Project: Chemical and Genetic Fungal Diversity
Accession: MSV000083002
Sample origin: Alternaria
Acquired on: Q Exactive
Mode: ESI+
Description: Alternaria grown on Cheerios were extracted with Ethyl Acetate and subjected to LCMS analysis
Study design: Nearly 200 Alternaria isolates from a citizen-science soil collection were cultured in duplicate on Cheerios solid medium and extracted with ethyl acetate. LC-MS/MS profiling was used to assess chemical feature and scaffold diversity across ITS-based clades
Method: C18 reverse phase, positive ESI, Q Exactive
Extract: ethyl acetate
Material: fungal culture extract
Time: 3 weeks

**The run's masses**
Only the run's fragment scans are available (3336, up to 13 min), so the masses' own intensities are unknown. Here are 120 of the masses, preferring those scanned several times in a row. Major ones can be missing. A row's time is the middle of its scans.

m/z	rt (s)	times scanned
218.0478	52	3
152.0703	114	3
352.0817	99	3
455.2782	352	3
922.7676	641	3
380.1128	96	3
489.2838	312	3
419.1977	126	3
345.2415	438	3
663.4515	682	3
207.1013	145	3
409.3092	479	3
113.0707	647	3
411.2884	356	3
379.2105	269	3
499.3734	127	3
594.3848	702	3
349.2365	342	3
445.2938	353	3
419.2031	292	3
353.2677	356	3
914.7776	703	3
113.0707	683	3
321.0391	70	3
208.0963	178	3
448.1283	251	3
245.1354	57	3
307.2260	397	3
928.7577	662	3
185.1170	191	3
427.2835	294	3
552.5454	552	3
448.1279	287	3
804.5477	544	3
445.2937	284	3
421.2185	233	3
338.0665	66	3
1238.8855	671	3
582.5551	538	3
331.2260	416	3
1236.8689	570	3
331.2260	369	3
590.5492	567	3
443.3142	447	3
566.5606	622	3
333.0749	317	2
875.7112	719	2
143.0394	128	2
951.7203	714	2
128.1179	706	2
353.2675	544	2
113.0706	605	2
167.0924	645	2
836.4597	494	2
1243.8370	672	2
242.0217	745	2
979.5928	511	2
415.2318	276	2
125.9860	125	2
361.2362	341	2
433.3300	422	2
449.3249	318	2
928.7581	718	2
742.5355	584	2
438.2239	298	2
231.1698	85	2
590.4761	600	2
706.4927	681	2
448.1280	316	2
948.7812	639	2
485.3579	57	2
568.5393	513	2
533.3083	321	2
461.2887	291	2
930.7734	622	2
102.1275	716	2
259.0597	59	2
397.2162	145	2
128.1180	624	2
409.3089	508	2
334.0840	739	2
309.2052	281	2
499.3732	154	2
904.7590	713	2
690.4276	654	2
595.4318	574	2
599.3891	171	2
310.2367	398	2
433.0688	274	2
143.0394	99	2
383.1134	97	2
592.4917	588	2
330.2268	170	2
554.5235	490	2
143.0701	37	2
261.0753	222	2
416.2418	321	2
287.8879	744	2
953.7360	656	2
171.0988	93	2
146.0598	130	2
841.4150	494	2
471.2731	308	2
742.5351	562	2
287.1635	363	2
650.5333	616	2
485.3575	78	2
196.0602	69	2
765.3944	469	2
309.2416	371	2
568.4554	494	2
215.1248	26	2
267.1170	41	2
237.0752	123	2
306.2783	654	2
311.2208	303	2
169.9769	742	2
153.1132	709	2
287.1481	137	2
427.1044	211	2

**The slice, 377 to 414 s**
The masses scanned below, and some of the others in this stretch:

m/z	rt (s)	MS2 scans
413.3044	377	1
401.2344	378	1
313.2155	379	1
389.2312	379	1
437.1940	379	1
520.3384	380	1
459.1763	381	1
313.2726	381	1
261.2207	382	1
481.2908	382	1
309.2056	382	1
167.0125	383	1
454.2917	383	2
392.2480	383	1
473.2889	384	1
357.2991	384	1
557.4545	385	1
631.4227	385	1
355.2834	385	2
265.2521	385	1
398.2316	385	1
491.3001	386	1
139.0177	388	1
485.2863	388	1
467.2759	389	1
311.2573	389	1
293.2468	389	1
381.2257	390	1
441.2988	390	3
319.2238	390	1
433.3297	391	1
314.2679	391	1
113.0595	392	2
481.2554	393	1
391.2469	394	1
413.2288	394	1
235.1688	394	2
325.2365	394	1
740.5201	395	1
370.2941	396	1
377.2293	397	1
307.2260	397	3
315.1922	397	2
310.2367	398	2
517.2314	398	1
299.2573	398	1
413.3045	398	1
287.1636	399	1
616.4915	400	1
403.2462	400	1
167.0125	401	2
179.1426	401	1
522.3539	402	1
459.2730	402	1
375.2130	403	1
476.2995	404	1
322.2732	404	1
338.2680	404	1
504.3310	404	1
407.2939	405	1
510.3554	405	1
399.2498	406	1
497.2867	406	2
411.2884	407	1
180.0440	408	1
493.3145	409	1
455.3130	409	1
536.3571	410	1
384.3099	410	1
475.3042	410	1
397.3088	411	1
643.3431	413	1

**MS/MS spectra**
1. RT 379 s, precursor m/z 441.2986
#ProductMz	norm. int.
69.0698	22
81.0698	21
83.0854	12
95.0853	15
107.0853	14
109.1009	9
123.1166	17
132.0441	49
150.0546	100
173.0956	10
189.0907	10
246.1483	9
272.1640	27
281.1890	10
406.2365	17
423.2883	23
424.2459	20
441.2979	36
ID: Composition C28H41O4+; not identified further. A better scan would help confirm this. Some main peaks are unassigned, so the spectrum may be mixed.

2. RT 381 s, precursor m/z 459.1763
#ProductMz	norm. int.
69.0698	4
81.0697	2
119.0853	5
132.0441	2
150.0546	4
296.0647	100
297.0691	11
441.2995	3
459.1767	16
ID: Ion C26H28NaO6+, likely [M+Na]+ of C26H28O6; structure open. Confidence 0.84.
Peaks: 459.1767: precursor; 296.0647: C15H13NaO5+•; 119.0853: C9H11+

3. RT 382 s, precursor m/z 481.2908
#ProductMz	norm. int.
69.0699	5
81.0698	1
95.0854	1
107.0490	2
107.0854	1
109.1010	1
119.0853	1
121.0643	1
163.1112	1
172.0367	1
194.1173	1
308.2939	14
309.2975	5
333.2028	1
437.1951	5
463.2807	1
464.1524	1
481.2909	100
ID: Best ion formula, uncertain: C28H42NaO5+. Another ion of the same compound would help confirm this.

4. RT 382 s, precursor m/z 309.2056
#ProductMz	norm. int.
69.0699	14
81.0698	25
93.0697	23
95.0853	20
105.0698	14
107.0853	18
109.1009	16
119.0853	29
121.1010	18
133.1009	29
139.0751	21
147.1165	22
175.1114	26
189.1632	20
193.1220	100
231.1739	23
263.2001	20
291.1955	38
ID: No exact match. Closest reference: FA 18:3;O ([M+H]+ 295.2268), shifted by +13.9793 (+O -H2). 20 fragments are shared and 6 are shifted. Formula C18H28O4, [M+H]+. The scaffold is a hypothesis.
Peaks: 291.1955: C18H27O3+ loss of H2O; 193.1220: C12H17O2+; 175.1114: C12H15O+; 147.1165: C11H15+; 133.1009: C10H13+; 119.0853: C9H11+; 109.1009: C8H13+; 107.0853: C8H11+; 105.0698: C8H9+; 95.0853: C7H11+; 93.0697: C7H9+; 81.0698: C6H9+; 69.0699: C5H9+

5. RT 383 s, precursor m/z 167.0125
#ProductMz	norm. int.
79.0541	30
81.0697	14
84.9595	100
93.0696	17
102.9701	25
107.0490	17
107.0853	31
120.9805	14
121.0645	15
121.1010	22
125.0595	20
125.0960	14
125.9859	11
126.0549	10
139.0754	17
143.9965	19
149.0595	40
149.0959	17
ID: Likely calcium adduct ion: CaC5H7N2O2+. Confidence 0.54.

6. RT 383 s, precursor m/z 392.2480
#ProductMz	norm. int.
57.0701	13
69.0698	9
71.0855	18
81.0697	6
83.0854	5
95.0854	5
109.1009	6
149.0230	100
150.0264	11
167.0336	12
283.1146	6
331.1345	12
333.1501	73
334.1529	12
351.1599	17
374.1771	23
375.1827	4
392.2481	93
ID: Small ions: 109.1009 C8H13+, 95.0854 C7H11+, 83.0854 C6H11+, 81.0697 C6H9+, 71.0855 C5H11+, 69.0698 C5H9+, 57.0701 C4H9+. No confident formula. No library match.

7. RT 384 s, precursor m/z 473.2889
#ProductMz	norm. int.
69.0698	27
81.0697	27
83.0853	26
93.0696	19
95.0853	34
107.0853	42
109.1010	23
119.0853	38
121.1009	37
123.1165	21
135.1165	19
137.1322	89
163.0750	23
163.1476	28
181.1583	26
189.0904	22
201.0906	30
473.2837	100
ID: Tentative formulas, best first: C28H41O6+ 0.84. Assuming C28H41O6+: assigned product ions: 201.0906 C13H13O2+, 189.0904 C12H13O2+, 181.1583 C12H21O+, 163.1476 C12H19+, 163.0750 C10H11O2+, 137.1322 C10H17+, 135.1165 C10H15+, 123.1165 C9H15+, 119.0853 C9H11+, 109.1010 C8H13+, 107.0853 C8H11+, 95.0853 C7H11+, 93.0696 C7H9+, 83.0853 C6H11+, 81.0697 C6H9+, 69.0698 C5H9+. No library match.

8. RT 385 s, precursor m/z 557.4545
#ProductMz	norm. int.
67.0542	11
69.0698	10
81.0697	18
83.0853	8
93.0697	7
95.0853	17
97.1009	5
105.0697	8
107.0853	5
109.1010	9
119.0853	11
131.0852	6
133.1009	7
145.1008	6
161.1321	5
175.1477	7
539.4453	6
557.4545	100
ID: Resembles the [M+H]+ spectrum of DG 36:6 (m/z 613.4827); the precursor differs by -C3H4O. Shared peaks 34, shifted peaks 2. Ion C36H61O4+, neutral C36H60O4. Treat the relationship as a lead only.
Peaks: 557.4545: precursor; 175.1477: C13H19+; 161.1321: C12H17+; 145.1008: C11H13+; 133.1009: C10H13+; 131.0852: C10H11+; 119.0853: C9H11+; 109.1010: C8H13+; 107.0853: C8H11+; 105.0697: C8H9+; 97.1009: C7H13+; 95.0853: C7H11+; 93.0697: C7H9+; 83.0853: C6H11+; 81.0697: C6H9+; 69.0698: C5H9+; 67.0542: C5H7+

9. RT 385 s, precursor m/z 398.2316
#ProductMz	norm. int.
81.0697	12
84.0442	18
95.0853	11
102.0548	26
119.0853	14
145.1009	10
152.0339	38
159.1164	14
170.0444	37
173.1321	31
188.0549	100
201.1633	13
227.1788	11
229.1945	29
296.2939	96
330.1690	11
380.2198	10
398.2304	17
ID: Ion C24H32NO4+, likely [M+H]+ of C24H31NO4; structure open. Confidence 0.91. Likely class: Pyrrolines.
Peaks: 398.2304: precursor; 330.1690: C19H24NO4+ loss of C5H8; 229.1945: C17H25+; 227.1788: C17H23+; 201.1633: C15H21+; 173.1321: C13H17+; 170.0444: C7H8NO4+; 159.1164: C12H15+; 152.0339: C7H6NO3+; 145.1009: C11H13+; 119.0853: C9H11+; 102.0548: C4H8NO2+; 95.0853: C7H11+; 84.0442: C4H6NO+; 81.0697: C6H9+
Chance of each structure for C24H31NO4 [M+H]+: Altercrasin E, CC=CC1C=C2C=CC3CC(C)CCC3C2(C)C(=O)C12C(=O)NC(C(C)O)C2=O 15%; CC=CC=CC1C=CC2CC(C)C=CC2C1(C)C(O)=C1C(=O)NC(C(C)O)C1=O (in silico) 10%; none of these 75%

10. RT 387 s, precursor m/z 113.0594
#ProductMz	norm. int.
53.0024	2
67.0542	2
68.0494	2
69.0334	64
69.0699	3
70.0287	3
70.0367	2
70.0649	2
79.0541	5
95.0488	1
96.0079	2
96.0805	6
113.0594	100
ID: Tentatively (Hydroxyethyl)methacrylate, C=C(C)C(=O)OCCO (C6H10O3, [M+H-H2O]+). Confidence 0.67.
Peaks: 113.0594: precursor; 69.0699: C5H9+ loss of CO2; 69.0334: C4H5O+ loss of C2H4O
Chance of each structure for C6H10O3 [M+H-H2O]+: (Hydroxyethyl)methacrylate, C=C(C)C(=O)OCCO 67%; none of these 33%

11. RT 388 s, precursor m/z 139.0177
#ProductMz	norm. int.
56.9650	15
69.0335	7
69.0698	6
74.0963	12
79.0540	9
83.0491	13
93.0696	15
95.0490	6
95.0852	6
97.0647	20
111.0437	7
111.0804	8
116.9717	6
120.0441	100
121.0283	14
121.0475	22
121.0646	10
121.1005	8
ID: Likely calcium adduct ion: CaC4H7N2O+. A better scan would help confirm this. Confidence 0.77.

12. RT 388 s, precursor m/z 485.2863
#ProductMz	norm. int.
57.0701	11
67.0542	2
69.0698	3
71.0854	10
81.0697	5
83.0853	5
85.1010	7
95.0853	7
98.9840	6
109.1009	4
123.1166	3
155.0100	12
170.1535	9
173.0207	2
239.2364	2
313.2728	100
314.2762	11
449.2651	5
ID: [M+H]+ of C22H45O9P. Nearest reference: LPG 16:0; the fit is partial. Compound class: lysophosphatidylglycerol.
Peaks: 449.2651: C22H42O7P+ loss of 2 H2O; 313.2728: C19H37O3+; 239.2364: C16H31O+; 173.0207: C3H10O6P+; 155.0100: C3H8O5P+; 109.1009: C8H13+

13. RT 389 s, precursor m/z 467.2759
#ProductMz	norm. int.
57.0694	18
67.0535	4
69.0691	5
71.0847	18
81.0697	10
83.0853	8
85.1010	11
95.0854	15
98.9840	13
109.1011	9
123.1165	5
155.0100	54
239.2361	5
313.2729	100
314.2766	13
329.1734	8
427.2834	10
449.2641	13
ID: Appears at about the same time as scan 12, and the two masses fit one molecule, C22H45O9P, as [M+H]+ there and [M+H-H2O]+ here. The ion is then C22H44O8P+.
Peaks: 449.2641: C22H42O7P+ loss of H2O; 313.2729: C19H37O3+; 239.2361: C16H31O+; 155.0100: C3H8O5P+; 123.1165: C9H15+; 109.1011: C8H13+; 98.9840: H4O4P+; 95.0854: C7H11+; 85.1010: C6H13+; 83.0853: C6H11+; 81.0697: C6H9+; 71.0847: C5H11+; 69.0691: C5H9+; 67.0535: C5H7+; 57.0694: C4H9+

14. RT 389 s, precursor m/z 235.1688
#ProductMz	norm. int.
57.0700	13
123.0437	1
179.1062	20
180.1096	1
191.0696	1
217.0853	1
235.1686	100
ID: Likely 3,5-Ditert-butyl-4-hydroxybenzaldehyde, CC(C)(C)c1cc(C=O)cc(C(C)(C)C)c1O (C15H22O2, [M+H]+). Confidence 0.88.
Peaks: 235.1686: precursor; 179.1062: C11H15O2+ (*c1cc(C=O)cc(C(C)(C)C)c1O); 123.0437: C7H7O2+; 57.0700: C4H9+ (*C(C)(C)C)
Chance of each structure for C15H22O2 [M+H]+: 3,5-Ditert-butyl-4-hydroxybenzaldehyde, CC(C)(C)c1cc(C=O)cc(C(C)(C)C)c1O 88%; 3,5-Di-tert-butylsalicylaldehyde, CC(C)(C)c1cc(C=O)c(O)c(C(C)(C)C)c1 6%; none of these 6%

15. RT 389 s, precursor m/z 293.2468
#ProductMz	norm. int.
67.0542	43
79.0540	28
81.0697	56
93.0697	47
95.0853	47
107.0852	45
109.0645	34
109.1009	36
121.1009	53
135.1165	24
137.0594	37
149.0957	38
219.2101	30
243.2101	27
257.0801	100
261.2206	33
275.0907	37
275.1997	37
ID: Composition C19H33O2+; not identified further. Confidence 0.99.
Peaks: 261.2206: C18H29O+ loss of CH4O; 243.2101: C18H27+; 219.2101: C16H27+ loss of C3H6O2; 149.0957: C10H13O+; 137.0594: C8H9O2+; 135.1165: C10H15+; 109.1009: C8H13+; 109.0645: C7H9O+; 107.0852: C8H11+; 95.0853: C7H11+; 93.0697: C7H9+; 81.0697: C6H9+; 79.0540: C6H7+; 67.0542: C5H7+

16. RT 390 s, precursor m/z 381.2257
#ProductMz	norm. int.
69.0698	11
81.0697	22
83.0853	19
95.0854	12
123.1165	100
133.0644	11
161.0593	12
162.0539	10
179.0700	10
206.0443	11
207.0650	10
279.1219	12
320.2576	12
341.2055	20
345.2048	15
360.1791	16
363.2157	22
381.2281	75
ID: Best ion formula, uncertain: C21H33O6+. Confidence 0.59.
Peaks: 381.2281: precursor; 363.2157: C21H31O5+ loss of H2O; 345.2048: C21H29O4+ loss of 2 H2O; 279.1219: C15H19O5+; 207.0650: C11H11O4+; 179.0700: C10H11O3+; 161.0593: C10H9O2+; 133.0644: C9H9O+; 123.1165: C9H15+; 95.0854: C7H11+; 83.0853: C6H11+; 81.0697: C6H9+; 69.0698: C5H9+

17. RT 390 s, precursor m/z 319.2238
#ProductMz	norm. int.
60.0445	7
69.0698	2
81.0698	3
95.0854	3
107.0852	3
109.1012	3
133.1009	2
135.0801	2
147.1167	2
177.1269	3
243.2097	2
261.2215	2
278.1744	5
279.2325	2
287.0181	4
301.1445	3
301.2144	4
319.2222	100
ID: Best ion formula, uncertain: C18H32NaO3+. Confidence 0.77.
Peaks: 319.2222: precursor; 261.2215: C18H29O+; 243.2097: C18H27+; 177.1269: C12H17O+; 147.1167: C11H15+; 135.0801: C9H11O+; 133.1009: C10H13+; 109.1012: C8H13+; 107.0852: C8H11+; 95.0854: C7H11+; 81.0698: C6H9+; 69.0698: C5H9+

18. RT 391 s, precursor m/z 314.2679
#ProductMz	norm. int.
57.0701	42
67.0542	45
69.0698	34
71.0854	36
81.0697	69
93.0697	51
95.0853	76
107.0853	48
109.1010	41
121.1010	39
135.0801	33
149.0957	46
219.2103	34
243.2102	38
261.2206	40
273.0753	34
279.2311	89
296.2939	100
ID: Ion C18H36NO3+, likely [M+NH4]+ of C18H32O3; structure open. Confidence 0.98.
Peaks: 279.2311: C18H31O2+ loss of H2O + NH3; 261.2206: C18H29O+ loss of 2 H2O + NH3; 243.2102: C18H27+; 219.2103: C16H27+; 149.0957: C10H13O+; 135.0801: C9H11O+; 109.1010: C8H13+; 107.0853: C8H11+; 95.0853: C7H11+; 93.0697: C7H9+; 81.0697: C6H9+; 71.0854: C5H11+; 69.0698: C5H9+; 67.0542: C5H7+; 57.0701: C4H9+

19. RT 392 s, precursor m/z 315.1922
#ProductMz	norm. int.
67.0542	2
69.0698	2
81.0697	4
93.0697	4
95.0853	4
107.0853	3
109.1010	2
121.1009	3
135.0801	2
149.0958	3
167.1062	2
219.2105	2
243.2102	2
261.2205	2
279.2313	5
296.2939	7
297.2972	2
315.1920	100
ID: Ion C18H28NaO3+, likely [M+Na]+ of C18H28O3; structure open. A better scan would help confirm this. Confidence 0.75.
Peaks: 315.1920: precursor; 219.2105: C16H27+ loss of C2HNaO3; 167.1062: C10H15O2+; 149.0958: C10H13O+; 135.0801: C9H11O+; 109.1010: C8H13+; 107.0853: C8H11+; 95.0853: C7H11+; 93.0697: C7H9+; 81.0697: C6H9+; 69.0698: C5H9+; 67.0542: C5H7+

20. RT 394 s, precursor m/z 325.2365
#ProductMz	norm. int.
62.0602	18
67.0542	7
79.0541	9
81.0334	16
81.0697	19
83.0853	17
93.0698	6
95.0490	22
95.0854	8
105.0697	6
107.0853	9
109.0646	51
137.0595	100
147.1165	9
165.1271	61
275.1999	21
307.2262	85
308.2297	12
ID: Composition C19H33O4+; not identified further. Confidence 0.95.
Peaks: 307.2262: C19H31O3+ loss of H2O; 275.1999: C18H27O2+; 165.1271: C11H17O+; 147.1165: C11H15+; 137.0595: C8H9O2+; 109.0646: C7H9O+; 107.0853: C8H11+; 105.0697: C8H9+; 95.0854: C7H11+; 95.0490: C6H7O+; 93.0698: C7H9+; 83.0853: C6H11+; 81.0697: C6H9+; 81.0334: C5H5O+; 79.0541: C6H7+; 67.0542: C5H7+

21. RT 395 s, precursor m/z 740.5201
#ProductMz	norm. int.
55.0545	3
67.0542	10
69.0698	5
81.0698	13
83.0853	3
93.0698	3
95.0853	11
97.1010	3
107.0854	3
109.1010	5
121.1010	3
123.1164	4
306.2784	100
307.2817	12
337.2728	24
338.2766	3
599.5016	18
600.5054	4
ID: Ion C41H75NO8P+, likely [M+H]+ of C41H74NO8P; structure open. Confidence 0.99. Likely class: Glycerophospholipids.
Peaks: 599.5016: C39H67O4+; 337.2728: C21H37O3+; 306.2784: C20H36NO+; 109.1010: C8H13+; 95.0853: C7H11+; 81.0698: C6H9+; 69.0698: C5H9+; 67.0542: C5H7+

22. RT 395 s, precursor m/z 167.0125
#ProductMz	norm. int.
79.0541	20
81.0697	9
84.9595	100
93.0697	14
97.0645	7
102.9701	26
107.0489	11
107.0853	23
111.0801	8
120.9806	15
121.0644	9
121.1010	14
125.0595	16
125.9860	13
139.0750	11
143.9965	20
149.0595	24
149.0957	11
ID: Likely calcium adduct ion: CaC5H7N2O2+. Confidence 0.54.

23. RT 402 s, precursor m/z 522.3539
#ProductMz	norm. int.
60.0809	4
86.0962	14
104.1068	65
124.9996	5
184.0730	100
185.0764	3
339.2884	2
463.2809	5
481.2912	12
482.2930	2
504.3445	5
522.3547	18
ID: Composition C26H53NO7P+; not identified further. Confidence 1.00. Likely class: Glycerophospholipids.
Peaks: 522.3547: precursor; 504.3445: C26H51NO6P+ loss of H2O; 463.2809: C23H44O7P+ loss of C3H9N; 184.0730: C5H15NO4P+; 124.9996: C2H6O4P+; 104.1068: C5H14NO+; 86.0962: C5H12N+; 60.0809: C3H10N+

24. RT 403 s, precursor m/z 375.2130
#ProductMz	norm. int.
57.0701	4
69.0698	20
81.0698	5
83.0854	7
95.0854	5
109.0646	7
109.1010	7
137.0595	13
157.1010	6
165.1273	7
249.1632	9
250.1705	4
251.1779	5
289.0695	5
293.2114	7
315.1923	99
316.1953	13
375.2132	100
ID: Ion C20H32NaO5+, likely [M+Na]+ of C20H32O5; structure open. Confidence 0.93.
Peaks: 375.2132: precursor; 315.1923: C18H28NaO3+ loss of C2H4O2; 293.2114: C18H29O3+ loss of C2H3NaO2; 251.1779: C19H23+; 249.1632: C19H21+; 165.1273: C11H17O+; 157.1010: C12H13+; 137.0595: C8H9O2+; 109.1010: C8H13+; 109.0646: C7H9O+; 95.0854: C7H11+; 83.0854: C6H11+; 81.0698: C6H9+; 69.0698: C5H9+
Chance of each structure for C20H32O5 [M+Na]+: CC(=O)OC1C(O)C2C(C)(C)CCCC2(C)C2C(=O)CC(C)OC12C 10%; 4-O-acetyl hygrophorone C12, CCCCCCCCCCCCC(=O)C1(O)C(=O)C=CC1OC(C)=O 5%; none of these 85%

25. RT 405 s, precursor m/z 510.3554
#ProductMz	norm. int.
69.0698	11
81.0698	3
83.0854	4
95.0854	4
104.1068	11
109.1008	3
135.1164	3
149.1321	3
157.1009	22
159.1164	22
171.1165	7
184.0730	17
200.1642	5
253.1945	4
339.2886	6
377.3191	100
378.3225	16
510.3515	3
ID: Ion C32H48NO4+, likely [M+H]+ of C32H47NO4; structure open. Confidence 0.83.
Peaks: 510.3515: precursor; 377.3191: C28H41+; 339.2886: C21H39O3+; 200.1642: C11H22NO2+; 171.1165: C13H15+; 159.1164: C12H15+; 157.1009: C12H13+; 104.1068: C5H14NO+; 83.0854: C6H11+; 69.0698: C5H9+

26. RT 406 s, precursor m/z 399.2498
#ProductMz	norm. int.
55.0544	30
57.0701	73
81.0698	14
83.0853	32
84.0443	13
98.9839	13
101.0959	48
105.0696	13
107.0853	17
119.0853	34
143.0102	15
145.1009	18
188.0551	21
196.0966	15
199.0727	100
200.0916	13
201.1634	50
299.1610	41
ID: Tentatively Tri(butoxyethyl)phosphate, CCCCOCCOP(=O)(OCCOCCCC)OCCOCCCC (C18H39O7P, [M+H]+). Confidence 0.65.
Peaks: 299.1610: C12H28O6P+; 201.1634: C15H21+; 199.0727: C6H16O5P+; 145.1009: C11H13+; 143.0102: C2H8O5P+; 119.0853: C9H11+; 107.0853: C8H11+; 105.0696: C8H9+; 101.0959: C6H13O+; 98.9839: H4O4P+; 83.0853: C6H11+; 81.0698: C6H9+; 57.0701: C4H9+; 55.0544: C4H7+
Chance of each structure for C18H39O7P [M+H]+: Tri(butoxyethyl)phosphate, CCCCOCCOP(=O)(OCCOCCCC)OCCOCCCC 65%; tris[2-(2-methylpropoxy)ethyl] phosphate, CC(C)COCCOP(=O)(OCCOCC(C)C)OCCOCC(C)C 3%; tris(2-butan-2-yloxyethyl) phosphate, CCC(C)OCCOP(=O)(OCCOC(C)CC)OCCOC(C)CC 3%; none of these 29%

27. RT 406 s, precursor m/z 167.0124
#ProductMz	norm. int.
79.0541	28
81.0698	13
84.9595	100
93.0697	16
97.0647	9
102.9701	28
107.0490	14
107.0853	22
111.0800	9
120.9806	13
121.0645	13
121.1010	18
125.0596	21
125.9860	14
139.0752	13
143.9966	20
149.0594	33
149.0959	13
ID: Likely calcium adduct ion: CaC5H7N2O2+. Confidence 0.54.

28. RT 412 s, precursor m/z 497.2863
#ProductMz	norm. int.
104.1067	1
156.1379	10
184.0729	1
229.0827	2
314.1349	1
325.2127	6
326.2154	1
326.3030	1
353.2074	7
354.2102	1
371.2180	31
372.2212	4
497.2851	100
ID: Ion C28H42NaO6+, likely [M+Na]+ of C28H42O6; structure open. Confidence 0.83. Likely class: Prenol lipids.
Peaks: 497.2851: precursor; 371.2180: C21H32NaO4+; 353.2074: C21H30NaO3+; 325.2127: C20H30NaO2+; 229.0827: C12H14NaO3+

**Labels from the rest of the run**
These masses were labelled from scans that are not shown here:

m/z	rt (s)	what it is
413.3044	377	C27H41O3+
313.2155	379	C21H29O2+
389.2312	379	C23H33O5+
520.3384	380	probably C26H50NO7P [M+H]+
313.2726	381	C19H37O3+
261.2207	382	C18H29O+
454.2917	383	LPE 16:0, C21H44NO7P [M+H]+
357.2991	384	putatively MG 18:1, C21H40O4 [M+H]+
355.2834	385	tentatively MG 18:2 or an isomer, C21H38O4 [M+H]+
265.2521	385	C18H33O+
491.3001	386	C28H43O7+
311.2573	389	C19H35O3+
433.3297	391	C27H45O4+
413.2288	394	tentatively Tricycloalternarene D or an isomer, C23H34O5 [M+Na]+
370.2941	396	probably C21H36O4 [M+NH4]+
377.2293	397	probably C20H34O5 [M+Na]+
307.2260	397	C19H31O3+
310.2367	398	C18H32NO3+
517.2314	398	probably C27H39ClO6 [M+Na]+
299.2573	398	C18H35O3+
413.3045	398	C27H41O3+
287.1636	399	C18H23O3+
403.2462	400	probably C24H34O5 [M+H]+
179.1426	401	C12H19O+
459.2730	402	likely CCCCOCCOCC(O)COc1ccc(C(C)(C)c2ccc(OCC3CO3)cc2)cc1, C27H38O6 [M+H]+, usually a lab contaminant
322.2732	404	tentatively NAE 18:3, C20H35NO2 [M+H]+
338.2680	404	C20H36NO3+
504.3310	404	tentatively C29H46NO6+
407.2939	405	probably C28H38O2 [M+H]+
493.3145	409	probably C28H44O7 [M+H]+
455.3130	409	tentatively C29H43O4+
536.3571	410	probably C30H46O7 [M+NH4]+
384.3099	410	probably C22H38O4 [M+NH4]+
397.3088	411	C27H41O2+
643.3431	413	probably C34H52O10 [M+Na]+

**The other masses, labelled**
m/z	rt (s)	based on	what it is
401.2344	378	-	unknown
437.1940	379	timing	probably [M+H]+ of the molecule that gives 459.1763 (C26H28O6)
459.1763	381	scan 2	probably C26H28O6 [M+Na]+
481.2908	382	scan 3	tentatively C28H42NaO5+
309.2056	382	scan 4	probably C18H28O4 [M+H]+
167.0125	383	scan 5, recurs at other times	probably a calcium adduct ion (perhaps background, or a peak's tail)
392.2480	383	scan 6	unknown
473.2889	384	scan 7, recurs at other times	unknown (perhaps background, or a peak's tail)
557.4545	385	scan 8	probably C36H60O4 [M+H]+
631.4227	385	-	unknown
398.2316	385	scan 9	probably C24H31NO4 [M+H]+
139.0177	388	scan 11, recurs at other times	probably a calcium adduct ion (perhaps background, or a peak's tail)
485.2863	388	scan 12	tentatively LPG 16:0 or an isomer, C22H45O9P [M+H]+
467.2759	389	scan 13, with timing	probably [M+H-H2O]+ of the molecule that gives 485.2863 (tentatively LPG 16:0 or an isomer)
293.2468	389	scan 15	C19H33O2+
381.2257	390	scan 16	tentatively C21H33O6+
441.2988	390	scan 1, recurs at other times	probably C28H41O4+ (the spectrum may be mixed) (perhaps background, or a peak's tail)
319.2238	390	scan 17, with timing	probably [M+Na]+ of the molecule that gives 314.2679 (C18H32O3)
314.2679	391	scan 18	probably C18H32O3 [M+NH4]+
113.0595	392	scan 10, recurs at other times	tentatively (Hydroxyethyl)methacrylate, C6H10O3 [M+H-H2O]+, usually a lab contaminant (perhaps background, or a peak's tail)
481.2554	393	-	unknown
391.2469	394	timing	probably [M+H]+ of the molecule that gives 413.2288 (tentatively Tricycloalternarene D or an isomer)
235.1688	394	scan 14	likely 3,5-Ditert-butyl-4-hydroxybenzaldehyde, C15H22O2 [M+H]+, usually a lab contaminant
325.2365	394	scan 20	C19H33O4+
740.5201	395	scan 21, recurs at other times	probably C41H74NO8P [M+H]+ (perhaps background, or a peak's tail)
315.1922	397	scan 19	probably C18H28O3 [M+Na]+
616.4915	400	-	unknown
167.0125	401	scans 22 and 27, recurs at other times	probably a calcium adduct ion (perhaps background, or a peak's tail)
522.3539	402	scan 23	C26H53NO7P+
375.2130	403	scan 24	probably C20H32O5 [M+Na]+
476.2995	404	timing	probably [M+NH4]+ of the molecule that gives 459.2730 (C27H38O6), usually a lab contaminant
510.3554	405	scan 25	probably C32H47NO4 [M+H]+
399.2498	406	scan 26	tentatively Tri(butoxyethyl)phosphate, C18H39O7P [M+H]+, usually a lab contaminant
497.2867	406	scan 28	probably C28H42O6 [M+Na]+
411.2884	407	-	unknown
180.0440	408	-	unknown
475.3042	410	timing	probably [M+H]+ of the molecule that gives 497.2867 (C28H42O6)

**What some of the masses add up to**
- At 381 s, 2 masses probably come from one molecule, C26H28O6: 459.1763 [M+Na]+ and 437.1940 [M+H]+.
- At 388 s, 2 masses probably come from one molecule, tentatively LPG 16:0 or an isomer (C22H45O9P): 485.2863 [M+H]+ and 467.2759 [M+H-H2O]+.
- At 391 s, 2 masses probably come from one molecule, C18H32O3: 314.2679 [M+NH4]+ and 319.2238 [M+Na]+.
- At 394 s, 2 masses probably come from one molecule, tentatively Tricycloalternarene D or an isomer (C23H34O5): 413.2288 [M+Na]+ and 391.2469 [M+H]+.
- At 402 s, 2 masses probably come from one molecule, likely CCCCOCCOCC(O)COc1ccc(C(C)(C)c2ccc(OCC3CO3)cc2)cc1 (C27H38O6), usually a lab contaminant: 459.2730 [M+H]+ and 476.2995 [M+NH4]+.
- At 406 s, 2 masses probably come from one molecule, C28H42O6: 497.2867 [M+Na]+ and 475.3042 [M+H]+.